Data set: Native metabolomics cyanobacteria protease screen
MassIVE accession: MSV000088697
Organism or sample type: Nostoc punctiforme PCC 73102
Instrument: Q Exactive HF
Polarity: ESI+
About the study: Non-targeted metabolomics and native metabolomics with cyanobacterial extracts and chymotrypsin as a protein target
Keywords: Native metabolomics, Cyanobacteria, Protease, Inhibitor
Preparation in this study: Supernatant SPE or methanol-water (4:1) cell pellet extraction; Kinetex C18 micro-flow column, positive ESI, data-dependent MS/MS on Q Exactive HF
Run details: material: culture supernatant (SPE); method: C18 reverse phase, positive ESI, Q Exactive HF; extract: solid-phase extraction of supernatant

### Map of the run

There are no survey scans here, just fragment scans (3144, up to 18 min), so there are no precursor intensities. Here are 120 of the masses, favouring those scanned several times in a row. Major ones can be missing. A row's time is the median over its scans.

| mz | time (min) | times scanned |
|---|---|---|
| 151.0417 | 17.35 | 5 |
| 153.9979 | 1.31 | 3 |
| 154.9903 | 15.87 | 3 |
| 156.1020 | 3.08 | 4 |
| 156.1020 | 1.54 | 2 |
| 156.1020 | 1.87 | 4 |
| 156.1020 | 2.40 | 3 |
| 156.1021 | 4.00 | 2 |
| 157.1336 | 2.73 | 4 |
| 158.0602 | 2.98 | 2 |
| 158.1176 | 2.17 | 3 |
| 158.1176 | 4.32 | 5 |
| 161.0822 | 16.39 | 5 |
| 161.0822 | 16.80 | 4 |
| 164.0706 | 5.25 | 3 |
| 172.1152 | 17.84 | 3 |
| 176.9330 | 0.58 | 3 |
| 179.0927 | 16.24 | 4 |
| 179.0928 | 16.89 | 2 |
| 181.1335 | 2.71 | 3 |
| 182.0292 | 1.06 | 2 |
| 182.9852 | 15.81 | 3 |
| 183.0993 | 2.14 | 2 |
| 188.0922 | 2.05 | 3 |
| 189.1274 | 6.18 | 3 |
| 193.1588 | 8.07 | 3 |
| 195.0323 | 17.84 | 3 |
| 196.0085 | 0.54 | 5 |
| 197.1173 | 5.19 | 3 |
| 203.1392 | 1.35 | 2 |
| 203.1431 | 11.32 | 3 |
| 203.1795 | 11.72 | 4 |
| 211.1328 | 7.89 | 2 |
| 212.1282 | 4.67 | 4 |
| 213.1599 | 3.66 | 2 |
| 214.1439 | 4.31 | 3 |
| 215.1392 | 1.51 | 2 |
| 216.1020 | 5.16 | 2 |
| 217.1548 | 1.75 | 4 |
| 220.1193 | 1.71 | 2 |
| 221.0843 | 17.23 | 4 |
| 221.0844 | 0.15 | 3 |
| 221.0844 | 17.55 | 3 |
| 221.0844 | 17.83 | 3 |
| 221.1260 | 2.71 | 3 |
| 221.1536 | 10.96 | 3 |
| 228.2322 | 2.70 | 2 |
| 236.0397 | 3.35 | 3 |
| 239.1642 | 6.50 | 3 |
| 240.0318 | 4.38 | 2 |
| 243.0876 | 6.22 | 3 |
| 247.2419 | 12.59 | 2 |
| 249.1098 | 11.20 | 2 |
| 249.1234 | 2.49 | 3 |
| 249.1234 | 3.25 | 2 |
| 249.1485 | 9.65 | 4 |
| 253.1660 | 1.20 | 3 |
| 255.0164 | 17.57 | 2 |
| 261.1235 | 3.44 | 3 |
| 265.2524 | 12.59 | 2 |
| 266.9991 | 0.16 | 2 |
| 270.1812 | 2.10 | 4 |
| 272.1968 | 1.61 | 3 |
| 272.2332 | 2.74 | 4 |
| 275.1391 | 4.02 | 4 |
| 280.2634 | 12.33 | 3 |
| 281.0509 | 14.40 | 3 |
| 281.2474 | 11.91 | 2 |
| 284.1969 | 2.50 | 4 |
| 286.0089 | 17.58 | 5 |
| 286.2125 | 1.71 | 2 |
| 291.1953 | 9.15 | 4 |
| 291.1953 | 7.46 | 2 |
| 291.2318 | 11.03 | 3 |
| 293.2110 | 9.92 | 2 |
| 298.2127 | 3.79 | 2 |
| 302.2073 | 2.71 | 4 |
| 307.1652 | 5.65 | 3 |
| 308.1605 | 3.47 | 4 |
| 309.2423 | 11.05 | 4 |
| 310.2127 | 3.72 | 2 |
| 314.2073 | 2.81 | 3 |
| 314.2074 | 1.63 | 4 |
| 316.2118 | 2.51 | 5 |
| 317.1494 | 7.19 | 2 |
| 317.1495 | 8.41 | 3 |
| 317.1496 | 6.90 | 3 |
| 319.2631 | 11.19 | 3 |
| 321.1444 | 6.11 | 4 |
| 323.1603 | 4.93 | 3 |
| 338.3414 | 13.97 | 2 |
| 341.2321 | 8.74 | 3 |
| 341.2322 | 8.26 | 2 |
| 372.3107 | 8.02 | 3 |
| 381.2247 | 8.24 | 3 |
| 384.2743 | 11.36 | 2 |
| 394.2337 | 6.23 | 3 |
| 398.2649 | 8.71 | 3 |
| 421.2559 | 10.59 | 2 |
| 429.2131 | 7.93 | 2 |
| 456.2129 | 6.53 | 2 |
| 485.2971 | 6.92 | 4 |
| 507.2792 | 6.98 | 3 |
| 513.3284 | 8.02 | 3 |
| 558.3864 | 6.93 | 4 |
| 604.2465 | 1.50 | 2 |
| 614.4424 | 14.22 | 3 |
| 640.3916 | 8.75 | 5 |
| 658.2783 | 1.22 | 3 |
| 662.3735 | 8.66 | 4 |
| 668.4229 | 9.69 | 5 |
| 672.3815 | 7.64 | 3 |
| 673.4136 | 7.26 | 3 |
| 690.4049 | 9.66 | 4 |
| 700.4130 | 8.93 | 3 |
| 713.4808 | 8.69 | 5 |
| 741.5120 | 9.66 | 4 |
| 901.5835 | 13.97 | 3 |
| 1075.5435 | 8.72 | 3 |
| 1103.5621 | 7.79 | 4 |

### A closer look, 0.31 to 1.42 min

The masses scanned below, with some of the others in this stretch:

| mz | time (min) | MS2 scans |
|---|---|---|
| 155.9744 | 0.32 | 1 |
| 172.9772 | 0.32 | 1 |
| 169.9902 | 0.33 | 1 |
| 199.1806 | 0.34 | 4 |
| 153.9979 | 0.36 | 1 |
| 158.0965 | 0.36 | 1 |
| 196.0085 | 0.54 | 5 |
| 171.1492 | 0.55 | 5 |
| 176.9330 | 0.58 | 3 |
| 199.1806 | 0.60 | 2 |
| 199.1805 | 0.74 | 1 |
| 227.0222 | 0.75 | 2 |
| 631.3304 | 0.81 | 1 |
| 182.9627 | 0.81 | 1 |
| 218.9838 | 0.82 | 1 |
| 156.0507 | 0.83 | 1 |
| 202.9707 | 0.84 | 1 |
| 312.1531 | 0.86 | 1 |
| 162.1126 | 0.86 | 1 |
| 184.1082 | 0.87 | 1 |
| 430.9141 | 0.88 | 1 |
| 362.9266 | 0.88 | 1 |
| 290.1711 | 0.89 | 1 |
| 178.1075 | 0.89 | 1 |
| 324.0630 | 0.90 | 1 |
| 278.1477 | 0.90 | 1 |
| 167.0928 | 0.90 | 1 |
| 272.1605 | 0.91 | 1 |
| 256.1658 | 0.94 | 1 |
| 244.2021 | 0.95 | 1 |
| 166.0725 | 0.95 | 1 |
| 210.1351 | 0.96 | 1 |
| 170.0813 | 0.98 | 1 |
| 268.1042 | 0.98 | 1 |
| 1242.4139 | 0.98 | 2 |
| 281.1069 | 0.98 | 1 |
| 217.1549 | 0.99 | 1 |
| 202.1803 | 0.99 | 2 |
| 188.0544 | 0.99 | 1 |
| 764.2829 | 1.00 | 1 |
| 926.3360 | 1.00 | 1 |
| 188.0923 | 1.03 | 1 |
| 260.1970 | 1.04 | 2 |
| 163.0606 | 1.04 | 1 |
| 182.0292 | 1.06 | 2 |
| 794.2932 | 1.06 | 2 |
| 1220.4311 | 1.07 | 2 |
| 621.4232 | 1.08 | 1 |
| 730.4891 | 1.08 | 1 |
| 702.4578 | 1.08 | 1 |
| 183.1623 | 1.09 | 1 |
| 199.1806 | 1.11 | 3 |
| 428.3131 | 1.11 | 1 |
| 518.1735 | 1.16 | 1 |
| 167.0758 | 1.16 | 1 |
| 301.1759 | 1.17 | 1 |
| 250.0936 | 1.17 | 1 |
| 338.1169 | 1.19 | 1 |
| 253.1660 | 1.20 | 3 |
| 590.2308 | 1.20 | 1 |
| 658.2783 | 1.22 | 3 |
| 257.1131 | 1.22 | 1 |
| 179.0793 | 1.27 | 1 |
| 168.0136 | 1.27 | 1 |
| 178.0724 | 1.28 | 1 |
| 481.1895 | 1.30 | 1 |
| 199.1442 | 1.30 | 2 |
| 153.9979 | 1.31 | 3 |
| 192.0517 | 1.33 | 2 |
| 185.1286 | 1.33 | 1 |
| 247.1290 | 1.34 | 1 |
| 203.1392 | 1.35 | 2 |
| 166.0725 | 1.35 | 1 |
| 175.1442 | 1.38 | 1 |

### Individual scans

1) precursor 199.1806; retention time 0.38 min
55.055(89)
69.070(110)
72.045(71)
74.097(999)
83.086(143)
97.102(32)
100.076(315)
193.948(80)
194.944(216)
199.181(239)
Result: Likely formula C11H22N2O ([M+H]+, ion C11H23N2O+). Estimated probability 0.94.
Peak assignments:
  55.055 = C4H7+ loss of C7H16N2O
  69.070 = C5H9+ loss of C6H14N2O
  72.045 = C3H6NO+ loss of C8H17N
  74.097 = C4H12N+ loss of C7H11NO
  83.086 = C6H11+ loss of C5H12N2O
  100.076 = C5H10NO+ loss of C6H13N
  199.181 = C11H23N2O+ precursor
Ranked candidates for C11H22N2O [M+H]+:
  3-cyclohexyl-1,1-diethylurea, CCN(CC)C(=O)NC1CCCCC1: 0.20
  none of these: 0.80

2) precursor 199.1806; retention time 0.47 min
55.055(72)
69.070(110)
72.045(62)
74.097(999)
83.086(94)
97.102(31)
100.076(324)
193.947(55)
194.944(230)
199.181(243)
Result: Likely formula C11H22N2O ([M+H]+, ion C11H23N2O+). Estimated probability 0.94.
Peak assignments:
  55.055 = C4H7+ loss of C7H16N2O
  69.070 = C5H9+ loss of C6H14N2O
  72.045 = C3H6NO+ loss of C8H17N
  74.097 = C4H12N+ loss of C7H11NO
  83.086 = C6H11+ loss of C5H12N2O
  100.076 = C5H10NO+ loss of C6H13N
  199.181 = C11H23N2O+ precursor
Ranked candidates for C11H22N2O [M+H]+:
  3-cyclohexyl-1,1-diethylurea, CCN(CC)C(=O)NC1CCCCC1: 0.20
  none of these: 0.80

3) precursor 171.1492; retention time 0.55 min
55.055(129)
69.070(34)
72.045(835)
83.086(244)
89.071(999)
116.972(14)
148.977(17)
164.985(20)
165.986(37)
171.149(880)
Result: Likely formula C9H18N2O ([M+H]+, ion C9H19N2O+). Estimated probability 0.90.
Peak assignments:
  55.055 = C4H7+ loss of C5H12N2O
  72.045 = C3H6NO+ loss of C6H13N
  83.086 = C6H11+ loss of C3H8N2O
  89.071 = C3H9N2O+ loss of C6H10
  171.149 = C9H19N2O+ precursor
Ranked candidates for C9H18N2O [M+H]+:
  3-Cyclohexyl-1,1-dimethylurea, CN(C)C(=O)NC1CCCCC1: 0.28
  none of these: 0.72

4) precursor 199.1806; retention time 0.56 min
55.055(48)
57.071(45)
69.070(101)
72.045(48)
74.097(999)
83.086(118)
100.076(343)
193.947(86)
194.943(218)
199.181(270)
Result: Likely formula C11H22N2O ([M+H]+, ion C11H23N2O+). Estimated probability 0.94.
Peak assignments:
  55.055 = C4H7+ loss of C7H16N2O
  57.071 = C4H9+ loss of C7H14N2O
  69.070 = C5H9+ loss of C6H14N2O
  72.045 = C3H6NO+ loss of C8H17N
  74.097 = C4H12N+ loss of C7H11NO
  83.086 = C6H11+ loss of C5H12N2O
  100.076 = C5H10NO+ loss of C6H13N
  199.181 = C11H23N2O+ precursor
Ranked candidates for C11H22N2O [M+H]+:
  3-cyclohexyl-1,1-diethylurea, CCN(CC)C(=O)NC1CCCCC1: 0.20
  none of these: 0.80

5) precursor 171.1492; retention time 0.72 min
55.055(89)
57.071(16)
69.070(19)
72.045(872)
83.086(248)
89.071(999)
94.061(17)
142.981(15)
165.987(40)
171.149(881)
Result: Likely formula C9H18N2O ([M+H]+, ion C9H19N2O+). Estimated probability 0.90.
Peak assignments:
  55.055 = C4H7+ loss of C5H12N2O
  72.045 = C3H6NO+ loss of C6H13N
  83.086 = C6H11+ loss of C3H8N2O
  89.071 = C3H9N2O+ loss of C6H10
  171.149 = C9H19N2O+ precursor
Ranked candidates for C9H18N2O [M+H]+:
  3-Cyclohexyl-1,1-dimethylurea, CN(C)C(=O)NC1CCCCC1: 0.28
  none of these: 0.72

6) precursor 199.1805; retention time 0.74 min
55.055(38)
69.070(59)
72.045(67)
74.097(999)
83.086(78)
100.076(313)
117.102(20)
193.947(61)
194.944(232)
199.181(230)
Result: Likely formula C11H22N2O ([M+H]+, ion C11H23N2O+). Estimated probability 0.94.
Peak assignments:
  69.070 = C5H9+ loss of C6H14N2O
  72.045 = C3H6NO+ loss of C8H17N
  74.097 = C4H12N+ loss of C7H11NO
  83.086 = C6H11+ loss of C5H12N2O
  100.076 = C5H10NO+ loss of C6H13N
  199.181 = C11H23N2O+ precursor
Ranked candidates for C11H22N2O [M+H]+:
  3-cyclohexyl-1,1-diethylurea, CCN(CC)C(=O)NC1CCCCC1: 0.20
  none of these: 0.80

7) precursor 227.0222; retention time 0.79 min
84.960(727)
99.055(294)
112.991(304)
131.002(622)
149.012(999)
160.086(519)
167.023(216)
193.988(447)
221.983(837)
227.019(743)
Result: Likely inorganic or metal-containing ion. This scan alone may not settle the call. Estimated probability 0.78.

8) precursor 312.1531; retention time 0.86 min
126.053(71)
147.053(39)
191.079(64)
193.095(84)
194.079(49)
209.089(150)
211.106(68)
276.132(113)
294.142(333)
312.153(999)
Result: Best ion formula, uncertain: C12H23N3NaO5+. Estimated probability 0.59.
Peak assignments:
  126.053 = C4H9NNaO2+ loss of C8H14N2O3
  147.053 = C6H8N2NaO+ loss of C6H15NO4
  191.079 = C8H12N2NaO2+ loss of C4H11NO3
  193.095 = C8H14N2NaO2+ loss of C4H9NO3
  194.079 = C8H13NNaO3+ loss of C4H10N2O2
  209.089 = C8H14N2NaO3+ loss of C4H9NO2
  211.106 = C8H16N2NaO3+ loss of C4H7NO2
  294.142 = C12H21N3NaO4+ loss of H2O
  312.153 = C12H23N3NaO5+ precursor

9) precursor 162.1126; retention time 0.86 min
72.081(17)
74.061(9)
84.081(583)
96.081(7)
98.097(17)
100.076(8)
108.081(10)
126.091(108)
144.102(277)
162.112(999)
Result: Ion formula C7H16NO3+; adduct and structure open. Estimated probability 0.99.
Peak assignments:
  84.081 = C5H10N+ loss of C2H6O3
  126.091 = C7H12NO+ loss of 2 H2O
  144.102 = C7H14NO2+ loss of H2O
  162.112 = C7H16NO3+ precursor

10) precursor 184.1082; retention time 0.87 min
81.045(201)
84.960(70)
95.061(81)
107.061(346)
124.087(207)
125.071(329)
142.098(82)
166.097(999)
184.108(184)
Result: Likely formula C8H13N3O2 ([M+H]+, ion C8H14N3O2+). Estimated probability 0.99.
Peak assignments:
  81.045 = C4H5N2+ loss of C4H9NO2
  95.061 = C5H7N2+ loss of C3H7NO2
  107.061 = C6H7N2+ loss of C2H7NO2
  124.087 = C6H10N3+ loss of C2H4O2
  125.071 = C6H9N2O+ loss of C2H5NO
  142.098 = C6H12N3O+ loss of C2H2O
  166.097 = C8H12N3O+ loss of H2O
  184.108 = C8H14N3O2+ precursor
Ranked candidates for C8H13N3O2 [M+H]+:
  N-[(2S)-1-hydroxy-3-(1H-imidazol-5-yl)propan-2-yl]acetamide, CC(=O)NC(CO)Cc1c[nH]cn1 (in silico): 0.21
  none of these: 0.79

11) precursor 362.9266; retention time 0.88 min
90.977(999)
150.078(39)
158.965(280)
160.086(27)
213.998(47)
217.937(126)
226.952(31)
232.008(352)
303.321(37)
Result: Likely salt cluster ion. Estimated probability 0.80.

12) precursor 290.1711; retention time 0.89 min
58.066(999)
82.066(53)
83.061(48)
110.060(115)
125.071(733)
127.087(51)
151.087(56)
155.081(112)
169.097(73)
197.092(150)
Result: Likely formula C12H23N3O5 ([M+H]+, ion C12H24N3O5+). Estimated probability 0.91.
Peak assignments:
  58.066 = C3H8N+
  82.066 = C5H8N+
  83.061 = C4H7N2+
  110.060 = C6H8NO+ loss of C6H16N2O4
  125.071 = C6H9N2O+ loss of C6H15NO4
  127.087 = C6H11N2O+ loss of C6H13NO4
  151.087 = C8H11N2O+
  155.081 = C7H11N2O2+ loss of C5H13NO3
  169.097 = C8H13N2O2+ loss of C4H11NO3
  197.092 = C9H13N2O3+

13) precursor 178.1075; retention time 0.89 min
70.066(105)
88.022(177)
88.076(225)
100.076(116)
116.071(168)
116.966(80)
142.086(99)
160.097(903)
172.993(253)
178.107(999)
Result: Likely formula C7H15NO4 ([M+H]+, ion C7H16NO4+). Estimated probability 0.94.
Peak assignments:
  70.066 = C4H8N+ loss of C3H8O4
  88.076 = C4H10NO+ loss of C3H6O3
  100.076 = C5H10NO+ loss of C2H6O3
  116.071 = C5H10NO2+ loss of C2H6O2
  142.086 = C7H12NO2+ loss of 2 H2O
  160.097 = C7H14NO3+ loss of H2O
  178.107 = C7H16NO4+ precursor
Ranked candidates for C7H15NO4 [M+H]+:
  N-methyldeoxynojirimycin, CN1CC(O)C(O)C(O)C1CO: 0.15
  CN(C)C(C(O)C=O)C(O)CO (in silico): 0.08
  2,3,5-trihydroxy-4-(methylamino)hexanal, CNC(C(C)O)C(O)C(O)C=O: 0.05
  none of these: 0.72

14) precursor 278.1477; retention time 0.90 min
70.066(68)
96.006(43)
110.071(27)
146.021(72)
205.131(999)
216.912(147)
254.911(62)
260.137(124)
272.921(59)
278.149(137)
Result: Best ion formula, uncertain: C12H21N3NaO3+. Estimated probability 0.74.
Peak assignments:
  70.066 = C4H8N+
  96.006 = C2H3NNaO2+ loss of C10H18N2O
  146.021 = C6H5NNaO2+ loss of C6H16N2O
  205.131 = C10H18N2NaO+ loss of C2H3NO2
  260.137 = C12H19N3NaO2+ loss of H2O
  278.149 = C12H21N3NaO3+ precursor

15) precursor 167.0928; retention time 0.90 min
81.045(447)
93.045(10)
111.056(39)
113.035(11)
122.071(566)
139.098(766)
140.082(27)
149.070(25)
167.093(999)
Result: Ion formula C7H11N4O+; adduct and structure open. Estimated probability 1.00.
Peak assignments:
  81.045 = C4H5N2+ loss of C3H6N2O
  111.056 = C5H7N2O+ loss of C2H4N2
  122.071 = C6H8N3+ loss of CH3NO
  139.098 = C6H11N4+ loss of CO
  167.093 = C7H11N4O+ precursor

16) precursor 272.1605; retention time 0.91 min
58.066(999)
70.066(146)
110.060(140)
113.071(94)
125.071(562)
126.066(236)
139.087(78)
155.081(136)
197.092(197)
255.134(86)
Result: Appears at about the same time as scan 12, and the two masses fit one molecule, C12H23N3O5, as [M+H]+ there and [M+H-H2O]+ here. So this ion is probably C12H22N3O4+.
Peak assignments:
  58.066 = C3H8N+
  70.066 = C4H8N+
  110.060 = C6H8NO+ loss of C6H14N2O3
  113.071 = C5H9N2O+ loss of C7H13NO3
  125.071 = C6H9N2O+ loss of C6H13NO3
  126.066 = C5H8N3O+ loss of C7H14O3
  139.087 = C7H11N2O+ loss of C5H11NO3
  155.081 = C7H11N2O2+ loss of C5H11NO2
  197.092 = C9H13N2O3+ loss of C3H9NO
  255.134 = C12H19N2O4+ loss of NH3

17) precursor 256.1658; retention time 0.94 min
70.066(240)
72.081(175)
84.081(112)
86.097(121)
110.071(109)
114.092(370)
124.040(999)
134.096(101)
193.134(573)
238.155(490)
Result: Best ion formula, uncertain: C12H22N3O3+. Estimated probability 0.80.
Peak assignments:
  70.066 = C4H8N+ loss of C8H14N2O3
  72.081 = C4H10N+ loss of C8H12N2O3
  84.081 = C5H10N+ loss of C7H12N2O3
  86.097 = C5H12N+ loss of C7H10N2O3
  110.071 = C5H8N3+ loss of C7H14O3
  114.092 = C6H12NO+ loss of C6H10N2O2
  124.040 = C6H6NO2+ loss of C6H16N2O
  134.096 = C9H12N+ loss of C3H10N2O3
  193.134 = C11H17N2O+ loss of CH5NO2
  238.155 = C12H20N3O2+ loss of H2O

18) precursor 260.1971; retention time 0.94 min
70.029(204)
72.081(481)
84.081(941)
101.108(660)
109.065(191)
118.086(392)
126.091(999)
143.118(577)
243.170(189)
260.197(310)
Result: Likely formula C12H25N3O3 ([M+H]+, ion C12H26N3O3+). Estimated probability 0.98.
Peak assignments:
  70.029 = C3H4NO+ loss of C9H22N2O2
  72.081 = C4H10N+ loss of C8H16N2O3
  84.081 = C5H10N+ loss of C7H16N2O3
  101.108 = C5H13N2+ loss of C7H13NO3
  109.065 = C7H9O+
  118.086 = C5H12NO2+ loss of C7H14N2O
  126.091 = C7H12NO+ loss of C5H14N2O2
  143.118 = C7H15N2O+ loss of C5H11NO2
  243.170 = C12H23N2O3+ loss of NH3
  260.197 = C12H26N3O3+ precursor

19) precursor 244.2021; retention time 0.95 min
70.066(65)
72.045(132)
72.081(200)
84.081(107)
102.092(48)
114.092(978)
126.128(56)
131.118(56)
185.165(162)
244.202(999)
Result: Ion formula C12H26N3O2+; adduct and structure open. Estimated probability 1.00. Class: Carboxylic acids and derivatives.
Peak assignments:
  70.066 = C4H8N+ loss of C8H18N2O2
  72.045 = C3H6NO+ loss of C9H20N2O
  72.081 = C4H10N+ loss of C8H16N2O2
  84.081 = C5H10N+ loss of C7H16N2O2
  102.092 = C5H12NO+ loss of C7H14N2O
  114.092 = C6H12NO+ loss of C6H14N2O
  126.128 = C8H16N+ loss of C4H10N2O2
  131.118 = C6H15N2O+ loss of C6H11NO
  185.165 = C10H21N2O+ loss of C2H5NO
  244.202 = C12H26N3O2+ precursor

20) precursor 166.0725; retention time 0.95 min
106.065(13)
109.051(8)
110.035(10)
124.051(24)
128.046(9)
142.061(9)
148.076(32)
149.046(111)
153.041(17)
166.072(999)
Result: Likely formula C6H7N5O ([M+H]+, ion C6H8N5O+). Estimated probability 1.00.
Peak assignments:
  109.051 = C4H5N4+ loss of C2H3NO
  110.035 = C4H4N3O+ loss of C2H4N2
  124.051 = C5H6N3O+ loss of CH2N2
  149.046 = C6H5N4O+ loss of NH3
  166.072 = C6H8N5O+ precursor

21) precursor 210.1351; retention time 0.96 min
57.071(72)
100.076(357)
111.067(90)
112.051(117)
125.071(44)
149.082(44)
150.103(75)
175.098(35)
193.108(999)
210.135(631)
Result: Likely formula C9H15N5O ([M+H]+, ion C9H16N5O+). Estimated probability 0.94.
Peak assignments:
  57.071 = C4H9+ loss of C5H7N5O
  100.076 = C5H10NO+ loss of C4H6N4
  111.067 = C4H7N4+ loss of C5H9NO
  112.051 = C4H6N3O+ loss of C5H10N2
  125.071 = C6H9N2O+ loss of C3H7N3
  149.082 = C7H9N4+ loss of C2H7NO
  150.103 = C8H12N3+ loss of CH4N2O
  193.108 = C9H13N4O+ loss of NH3
  210.135 = C9H16N5O+ precursor
Ranked candidates for C9H15N5O [M+H]+:
  5-[(4-aminopyrimidin-2-yl)amino]pentanamide, NC(=O)CCCCNc1nccc(N)n1: 0.15
  none of these: 0.85

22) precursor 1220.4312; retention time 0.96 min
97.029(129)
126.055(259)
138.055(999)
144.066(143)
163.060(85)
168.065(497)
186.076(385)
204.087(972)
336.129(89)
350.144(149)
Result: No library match. No formula scored well. By mass alone: 168.065 C8H10NO3+, 144.066 C6H10NO3+, 138.055 C7H8NO2+, 126.055 C6H8NO2+, 97.029 C5H5O2+.

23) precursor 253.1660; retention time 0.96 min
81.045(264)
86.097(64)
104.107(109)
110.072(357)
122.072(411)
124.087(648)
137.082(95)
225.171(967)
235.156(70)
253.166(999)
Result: Likely formula C12H20N4O2 ([M+H]+, ion C12H21N4O2+). Estimated probability 0.85.
Peak assignments:
  81.045 = C4H5N2+ loss of C8H16N2O2
  86.097 = C5H12N+ loss of C7H9N3O2
  104.107 = C5H14NO+ loss of C7H7N3O
  110.072 = C5H8N3+ loss of C7H13NO2
  122.072 = C6H8N3+ loss of C6H13NO2
  124.087 = C6H10N3+ loss of C6H11NO2
  137.082 = C6H9N4+ loss of C6H12O2
  225.171 = C11H21N4O+ loss of CO
  235.156 = C12H19N4O+ loss of H2O
  253.166 = C12H21N4O2+ precursor

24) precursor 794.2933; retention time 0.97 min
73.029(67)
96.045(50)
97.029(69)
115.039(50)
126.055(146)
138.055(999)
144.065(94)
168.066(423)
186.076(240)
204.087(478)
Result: Best ion formula, uncertain: C30H52NO23+. Estimated probability 0.81.
Peak assignments:
  73.029 = C3H5O2+
  96.045 = C5H6NO+
  97.029 = C5H5O2+
  115.039 = C5H7O3+
  126.055 = C6H8NO2+
  138.055 = C7H8NO2+
  144.065 = C6H10NO3+
  168.066 = C8H10NO3+
  186.076 = C8H12NO4+
  204.087 = C8H14NO5+

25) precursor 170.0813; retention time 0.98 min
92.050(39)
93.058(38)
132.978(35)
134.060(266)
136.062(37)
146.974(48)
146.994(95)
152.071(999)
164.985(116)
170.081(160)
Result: [M+H]+ of C8H11NO3; probably pyridoxine, Cc1ncc(CO)c(CO)c1O or a near isomer. Estimated probability 0.81.
Peak assignments:
  134.060 = C8H8NO+ loss of 2 H2O
  152.071 = C8H10NO2+ loss of H2O
  170.081 = C8H12NO3+ precursor
Ranked candidates for C8H11NO3 [M+H]+:
  pyridoxine, Cc1ncc(CO)c(CO)c1O: 0.43
  none of these: 0.57

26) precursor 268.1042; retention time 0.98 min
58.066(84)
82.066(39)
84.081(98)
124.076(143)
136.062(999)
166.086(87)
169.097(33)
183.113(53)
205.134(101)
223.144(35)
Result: Likely formula C10H13N5O4 ([M+H]+, ion C10H14N5O4+). Estimated probability 0.91.
Peak assignments:
  58.066 = C3H8N+
  84.081 = C5H10N+ loss of C5H4N4O4
  124.076 = C7H10NO+ loss of C3H4N4O3
  136.062 = C5H6N5+ loss of C5H8O4

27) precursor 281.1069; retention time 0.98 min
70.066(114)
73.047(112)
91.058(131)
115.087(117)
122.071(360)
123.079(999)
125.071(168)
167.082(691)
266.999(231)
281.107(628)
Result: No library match. Candidate ion formulas, none certain: C12H17N4O2S+, score 0.49. By mass alone: 167.082 C8H11N2O2+, 125.071 C6H9N2O+, 122.071 C6H8N3+, 115.087 C5H11N2O+.

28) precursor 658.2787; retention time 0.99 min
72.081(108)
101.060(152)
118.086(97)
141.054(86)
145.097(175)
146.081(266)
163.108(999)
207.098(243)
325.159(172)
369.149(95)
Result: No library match. Candidate ion formulas, none certain: C34H37FN7O6+, score 0.52; C31H38F2N7O7+, score 0.48. The first would be C34H36FN7O6 as [M+H]+. Under C34H37FN7O6+: peaks explained: 369.149 C25H21O3+, 325.159 C24H21O+, 207.098 C7H15N2O5+, 163.108 C6H15N2O3+, 146.081 C6H12NO3+, 145.097 C6H13N2O2+, 141.054 C7H9O3+, 118.086 C5H12NO2+, 101.060 C5H9O2+, 72.081 C4H10N+.

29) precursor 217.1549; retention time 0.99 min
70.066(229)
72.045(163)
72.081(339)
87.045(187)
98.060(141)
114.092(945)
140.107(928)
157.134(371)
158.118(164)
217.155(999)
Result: Likely formula C10H20N2O3 ([M+H]+, ion C10H21N2O3+). Estimated probability 0.98. Class: Carboxylic acids and derivatives.
Peak assignments:
  70.066 = C4H8N+ loss of C6H13NO3
  72.045 = C3H6NO+ loss of C7H15NO2
  72.081 = C4H10N+ loss of C6H11NO3
  87.045 = C4H7O2+ loss of C6H14N2O
  98.060 = C5H8NO+ loss of C5H13NO2
  114.092 = C6H12NO+ loss of C4H9NO2
  140.107 = C8H14NO+ loss of C2H7NO2
  157.134 = C8H17N2O+ loss of C2H4O2
  158.118 = C8H16NO2+ loss of C2H5NO
  217.155 = C10H21N2O3+ precursor
Ranked candidates for C10H20N2O3 [M+H]+:
  CC(=O)NCCCCNCCCC(=O)O (in silico): 0.10
  none of these: 0.90

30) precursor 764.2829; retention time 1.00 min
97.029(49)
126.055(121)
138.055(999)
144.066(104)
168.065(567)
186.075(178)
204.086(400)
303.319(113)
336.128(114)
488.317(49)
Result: Best ion formula, uncertain: C29H50NO22+. Estimated probability 0.51.
Peak assignments:
  97.029 = C5H5O2+
  126.055 = C6H8NO2+
  138.055 = C7H8NO2+
  144.066 = C6H10NO3+
  168.065 = C8H10NO3+
  204.086 = C8H14NO5+

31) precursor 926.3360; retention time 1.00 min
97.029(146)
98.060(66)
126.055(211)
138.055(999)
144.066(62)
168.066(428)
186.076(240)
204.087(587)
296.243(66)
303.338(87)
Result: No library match. No formula scored well. By mass alone: 168.066 C8H10NO3+, 144.066 C6H10NO3+, 138.055 C7H8NO2+, 126.055 C6H8NO2+, 98.060 C5H8NO+, 97.029 C5H5O2+.

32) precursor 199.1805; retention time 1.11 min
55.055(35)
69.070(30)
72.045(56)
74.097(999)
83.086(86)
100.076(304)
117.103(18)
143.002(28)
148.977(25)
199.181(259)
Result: Likely formula C11H22N2O ([M+H]+, ion C11H23N2O+). Estimated probability 0.96.
Peak assignments:
  72.045 = C3H6NO+ loss of C8H17N
  74.097 = C4H12N+ loss of C7H11NO
  83.086 = C6H11+ loss of C5H12N2O
  100.076 = C5H10NO+ loss of C6H13N
  199.181 = C11H23N2O+ precursor
Ranked candidates for C11H22N2O [M+H]+:
  3-cyclohexyl-1,1-diethylurea, CCN(CC)C(=O)NC1CCCCC1: 0.20
  none of these: 0.80

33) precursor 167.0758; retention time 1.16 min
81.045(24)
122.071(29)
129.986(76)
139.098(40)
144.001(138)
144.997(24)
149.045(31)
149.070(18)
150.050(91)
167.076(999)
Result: Best ion formula, uncertain: C6H8N5O+. What was isolated is the M+1 isotope of that ion.

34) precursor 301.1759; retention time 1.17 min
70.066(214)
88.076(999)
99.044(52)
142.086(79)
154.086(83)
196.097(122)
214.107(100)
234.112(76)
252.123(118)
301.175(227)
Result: Best ion formula, uncertain: C14H25N2O5+. Estimated probability 0.78.
Peak assignments:
  70.066 = C4H8N+
  88.076 = C4H10NO+
  99.044 = C5H7O2+
  142.086 = C7H12NO2+ loss of C7H13NO3
  154.086 = C8H12NO2+ loss of C6H13NO3
  196.097 = C10H14NO3+ loss of C4H11NO2
  214.107 = C10H16NO4+ loss of C4H9NO
  234.112 = C13H16NO3+
  252.123 = C13H18NO4+
  301.175 = C14H25N2O5+ precursor

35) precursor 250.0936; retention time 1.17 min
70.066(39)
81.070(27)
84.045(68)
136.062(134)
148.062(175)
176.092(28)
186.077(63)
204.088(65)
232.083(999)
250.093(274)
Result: Likely formula C10H11N5O3 ([M+H]+, ion C10H12N5O3+). Estimated probability 0.95.
Peak assignments:
  84.045 = C4H6NO+ loss of C6H6N4O2
  136.062 = C5H6N5+ loss of C5H6O3
  148.062 = C6H6N5+ loss of C4H6O3
  186.077 = C9H8N5+ loss of CH2O2 + H2O
  204.088 = C9H10N5O+ loss of CH2O2
  232.083 = C10H10N5O2+ loss of H2O
  250.093 = C10H12N5O3+ precursor
Ranked candidates for C10H11N5O3 [M+H]+:
  O=C(O)C(=CCNc1ncnc2nc[nH]c12)CO (in silico): 0.08
  8,5'-Cyclo-2'-deoxyadenosine, Nc1ncnc2c1nc1n2C2CC(O)C(O2)C1O: 0.06
  none of these: 0.86

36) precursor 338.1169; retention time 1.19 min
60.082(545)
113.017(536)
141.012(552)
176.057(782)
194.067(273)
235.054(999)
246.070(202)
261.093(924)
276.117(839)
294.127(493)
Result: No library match. Candidate ion formulas, none certain: C15H20N3O4S+, score 0.64. The first would be C15H19N3O4S as [M+H]+. Under C15H20N3O4S+: assigned product ions: 294.127 C14H20N3O2S+, 276.117 C14H18N3OS+, 246.070 C12H12N3OS+, 235.054 C11H11N2O2S+, 141.012 C5H5N2OS+, 113.017 C4H5N2S+, 60.082 C3H10N+. Losses from the precursor: CO2 to 294.127.

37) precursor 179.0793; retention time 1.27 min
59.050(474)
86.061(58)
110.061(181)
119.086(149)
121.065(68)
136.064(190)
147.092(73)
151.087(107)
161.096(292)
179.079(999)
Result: Ion formula C7H12N2NaO2+; adduct and structure open. This ion alone may not settle the call.

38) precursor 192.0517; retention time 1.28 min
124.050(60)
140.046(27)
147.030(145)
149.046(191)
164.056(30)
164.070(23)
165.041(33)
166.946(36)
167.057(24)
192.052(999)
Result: Likely formula C7H5N5O2 ([M+H]+, ion C7H6N5O2+). Estimated probability 0.94.
Peak assignments:
  124.050 = C5H6N3O+ loss of C2N2O
  149.046 = C6H5N4O+ loss of HNCO
  164.056 = C6H6N5O+ loss of CO
  165.041 = C6H5N4O2+ loss of HCN
  192.052 = C7H6N5O2+ precursor
Ranked candidates for C7H5N5O2 [M+H]+:
  7-amino-8H-pyrazino[2,3-e][1,3]diazepine-5,9-dione, Nc1nc(=O)c2nccnc2c(=O)[nH]1: 0.17
  2-amino-4-oxo-1H-pteridine-6-carbaldehyde, Nc1nc(=O)c2nc(C=O)cnc2[nH]1: 0.15
  ADG, NC(=O)C1=C2C(=O)N=C(N)N=C2N=C1: 0.09
  none of these: 0.59

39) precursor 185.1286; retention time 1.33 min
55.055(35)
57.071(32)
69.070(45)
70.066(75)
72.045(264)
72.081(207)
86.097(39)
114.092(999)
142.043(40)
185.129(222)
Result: Likely formula C9H16N2O2 ([M+H]+, ion C9H17N2O2+). Estimated probability 0.85.
Peak assignments:
  69.070 = C5H9+ loss of C4H8N2O2
  70.066 = C4H8N+ loss of C5H9NO2
  72.045 = C3H6NO+ loss of C6H11NO
  72.081 = C4H10N+ loss of C5H7NO2
  114.092 = C6H12NO+ loss of C3H5NO
  185.129 = C9H17N2O2+ precursor
Ranked candidates for C9H16N2O2 [M+H]+:
  CC(=O)NCCCCNC=CC=O (in silico): 0.14
  N-(4-acetamidobutyl)prop-2-enamide, C=CC(=O)NCCCCNC(C)=O (in silico): 0.03
  none of these: 0.83

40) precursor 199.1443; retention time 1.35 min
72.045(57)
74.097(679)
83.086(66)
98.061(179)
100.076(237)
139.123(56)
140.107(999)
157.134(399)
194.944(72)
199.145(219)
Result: Ion formula C10H19N2O2+; adduct and structure open. Estimated probability 1.00.
Peak assignments:
  72.045 = C3H6NO+ loss of C7H13NO
  74.097 = C4H12N+ loss of C6H7NO2
  83.086 = C6H11+ loss of C4H8N2O2
  98.061 = C5H8NO+ loss of C5H11NO
  100.076 = C5H10NO+ loss of C5H9NO
  139.123 = C8H15N2+ loss of C2H4O2
  140.107 = C8H14NO+ loss of C2H5NO
  157.134 = C8H17N2O+ loss of C2H2O
  199.145 = C10H19N2O2+ precursor

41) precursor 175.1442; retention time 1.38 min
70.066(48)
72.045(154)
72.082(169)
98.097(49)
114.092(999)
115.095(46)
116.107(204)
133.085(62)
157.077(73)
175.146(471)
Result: Likely formula C8H18N2O2 ([M+H]+, ion C8H19N2O2+). Estimated probability 0.97.
Peak assignments:
  70.066 = C4H8N+ loss of C4H11NO2
  72.045 = C3H6NO+ loss of C5H13NO
  72.082 = C4H10N+ loss of C4H9NO2
  98.097 = C6H12N+ loss of C2H7NO2
  114.092 = C6H12NO+ loss of C2H7NO
  116.107 = C6H14NO+ loss of C2H5NO
  175.146 = C8H19N2O2+ precursor
Ranked candidates for C8H18N2O2 [M+H]+:
  CC(=O)NCCCCNCCO (in silico): 0.22
  none of these: 0.78

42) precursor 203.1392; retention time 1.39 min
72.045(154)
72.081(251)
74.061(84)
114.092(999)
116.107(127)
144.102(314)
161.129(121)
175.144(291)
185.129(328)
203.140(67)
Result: Likely formula C9H18N2O3 ([M+H]+, ion C9H19N2O3+). Estimated probability 0.95.
Peak assignments:
  72.045 = C3H6NO+ loss of C6H13NO2
  72.081 = C4H10N+ loss of C5H9NO3
  74.061 = C3H8NO+ loss of C6H11NO2
  114.092 = C6H12NO+ loss of C3H7NO2
  116.107 = C6H14NO+ loss of C3H5NO2
  144.102 = C7H14NO2+ loss of C2H5NO
  161.129 = C7H17N2O2+ loss of C2H2O
  175.144 = C8H19N2O2+ loss of CO
  185.129 = C9H17N2O2+ loss of H2O
  203.140 = C9H19N2O3+ precursor

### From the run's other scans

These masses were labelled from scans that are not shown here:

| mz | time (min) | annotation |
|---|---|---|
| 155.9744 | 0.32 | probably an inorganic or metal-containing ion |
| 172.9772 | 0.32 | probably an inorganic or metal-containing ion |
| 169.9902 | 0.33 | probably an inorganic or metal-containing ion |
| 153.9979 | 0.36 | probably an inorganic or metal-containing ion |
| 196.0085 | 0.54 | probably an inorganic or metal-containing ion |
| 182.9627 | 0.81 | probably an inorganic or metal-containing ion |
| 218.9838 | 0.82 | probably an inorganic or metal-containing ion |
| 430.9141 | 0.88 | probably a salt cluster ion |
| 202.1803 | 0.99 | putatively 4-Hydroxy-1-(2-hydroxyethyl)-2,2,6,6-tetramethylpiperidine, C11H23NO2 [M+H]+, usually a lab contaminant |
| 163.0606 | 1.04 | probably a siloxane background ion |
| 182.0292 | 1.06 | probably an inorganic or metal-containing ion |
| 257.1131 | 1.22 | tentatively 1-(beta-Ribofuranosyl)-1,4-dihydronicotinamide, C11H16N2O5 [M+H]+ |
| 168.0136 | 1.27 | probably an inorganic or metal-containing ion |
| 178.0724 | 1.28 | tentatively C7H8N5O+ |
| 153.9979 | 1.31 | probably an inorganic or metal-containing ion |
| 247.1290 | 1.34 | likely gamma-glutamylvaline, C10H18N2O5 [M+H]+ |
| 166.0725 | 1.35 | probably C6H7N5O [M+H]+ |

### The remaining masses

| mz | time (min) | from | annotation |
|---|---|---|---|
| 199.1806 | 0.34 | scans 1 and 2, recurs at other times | probably C11H22N2O [M+H]+ (perhaps background, or a peak's tail) |
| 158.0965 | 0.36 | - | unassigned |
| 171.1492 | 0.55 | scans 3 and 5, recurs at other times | probably C9H18N2O [M+H]+ (perhaps background, or a peak's tail) |
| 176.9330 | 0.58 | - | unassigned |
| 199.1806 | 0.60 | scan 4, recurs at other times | probably C11H22N2O [M+H]+ (perhaps background, or a peak's tail) |
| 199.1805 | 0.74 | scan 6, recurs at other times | probably C11H22N2O [M+H]+ (perhaps background, or a peak's tail) |
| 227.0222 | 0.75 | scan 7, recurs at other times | probably an inorganic or metal-containing ion (perhaps background, or a peak's tail) |
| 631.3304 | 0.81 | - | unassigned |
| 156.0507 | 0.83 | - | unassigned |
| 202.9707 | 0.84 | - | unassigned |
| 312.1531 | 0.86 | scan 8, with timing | probably [M+Na]+ of the molecule that gives 290.1711 (C12H23N3O5) |
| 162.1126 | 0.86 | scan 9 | C7H16NO3+ |
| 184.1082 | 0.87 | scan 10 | probably C8H13N3O2 [M+H]+ |
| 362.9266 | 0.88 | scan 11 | probably a salt cluster ion |
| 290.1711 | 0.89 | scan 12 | probably C12H23N3O5 [M+H]+ |
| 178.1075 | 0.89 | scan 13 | probably C7H15NO4 [M+H]+ |
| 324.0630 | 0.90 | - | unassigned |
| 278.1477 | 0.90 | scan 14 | tentatively C12H21N3NaO3+ |
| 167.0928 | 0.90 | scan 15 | C7H11N4O+ |
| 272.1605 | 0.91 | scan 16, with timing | probably [M+H-H2O]+ of the molecule that gives 290.1711 (C12H23N3O5) |
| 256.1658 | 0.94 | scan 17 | tentatively C12H22N3O3+ |
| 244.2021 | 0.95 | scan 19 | C12H26N3O2+ |
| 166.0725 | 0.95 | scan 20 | probably C6H7N5O [M+H]+ |
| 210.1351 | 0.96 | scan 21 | probably C9H15N5O [M+H]+ |
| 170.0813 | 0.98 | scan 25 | likely pyridoxine or an isomer, C8H11NO3 [M+H]+ |
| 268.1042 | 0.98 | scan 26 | probably C10H13N5O4 [M+H]+ |
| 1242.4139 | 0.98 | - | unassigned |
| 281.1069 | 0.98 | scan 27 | unassigned |
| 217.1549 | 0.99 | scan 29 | probably C10H20N2O3 [M+H]+ |
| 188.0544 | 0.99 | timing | probably [M+Na]+ of the molecule that gives 166.0725 (C6H7N5O) |
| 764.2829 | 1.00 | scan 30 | tentatively C29H50NO22+ |
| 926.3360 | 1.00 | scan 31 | unassigned |
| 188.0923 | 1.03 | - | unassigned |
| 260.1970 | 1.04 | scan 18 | probably C12H25N3O3 [M+H]+ |
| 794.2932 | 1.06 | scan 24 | tentatively C30H52NO23+ |
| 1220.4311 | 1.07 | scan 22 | unassigned |
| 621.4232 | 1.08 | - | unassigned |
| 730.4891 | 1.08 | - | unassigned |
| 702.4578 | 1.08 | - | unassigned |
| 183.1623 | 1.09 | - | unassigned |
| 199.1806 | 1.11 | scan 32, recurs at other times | probably C11H22N2O [M+H]+ (perhaps background, or a peak's tail) |
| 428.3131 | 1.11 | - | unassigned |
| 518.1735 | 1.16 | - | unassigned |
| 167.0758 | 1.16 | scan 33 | perhaps an isotope peak of C6H8N5O+ |
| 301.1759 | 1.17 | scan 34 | tentatively C14H25N2O5+ |
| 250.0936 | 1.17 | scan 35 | probably C10H11N5O3 [M+H]+ |
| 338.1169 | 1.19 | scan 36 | unassigned |
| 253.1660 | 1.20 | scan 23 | probably C12H20N4O2 [M+H]+ |
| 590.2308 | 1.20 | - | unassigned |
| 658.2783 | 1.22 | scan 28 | unassigned |
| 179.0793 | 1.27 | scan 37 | probably C7H12N2NaO2+ |
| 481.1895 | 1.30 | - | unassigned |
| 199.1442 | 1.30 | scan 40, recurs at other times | C10H19N2O2+ (perhaps background, or a peak's tail) |
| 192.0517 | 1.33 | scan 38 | probably C7H5N5O2 [M+H]+ |
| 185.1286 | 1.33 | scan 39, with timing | probably [M+H-H2O]+ of the molecule that gives 203.1392 (C9H18N2O3) |
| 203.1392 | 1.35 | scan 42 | probably C9H18N2O3 [M+H]+ |
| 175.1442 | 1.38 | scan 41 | probably C8H18N2O2 [M+H]+ |

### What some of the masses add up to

- At 0.89 min, 3 masses probably come from one molecule, C12H23N3O5: 290.1711 [M+H]+, 312.1531 [M+Na]+ and 272.1605 [M+H-H2O]+.
- At 0.95 min, 2 masses probably come from one molecule, C6H7N5O: 166.0725 [M+H]+ and 188.0544 [M+Na]+.
- At 1.35 min, 2 masses probably come from one molecule, C9H18N2O3: 203.1392 [M+H]+ and 185.1286 [M+H-H2O]+.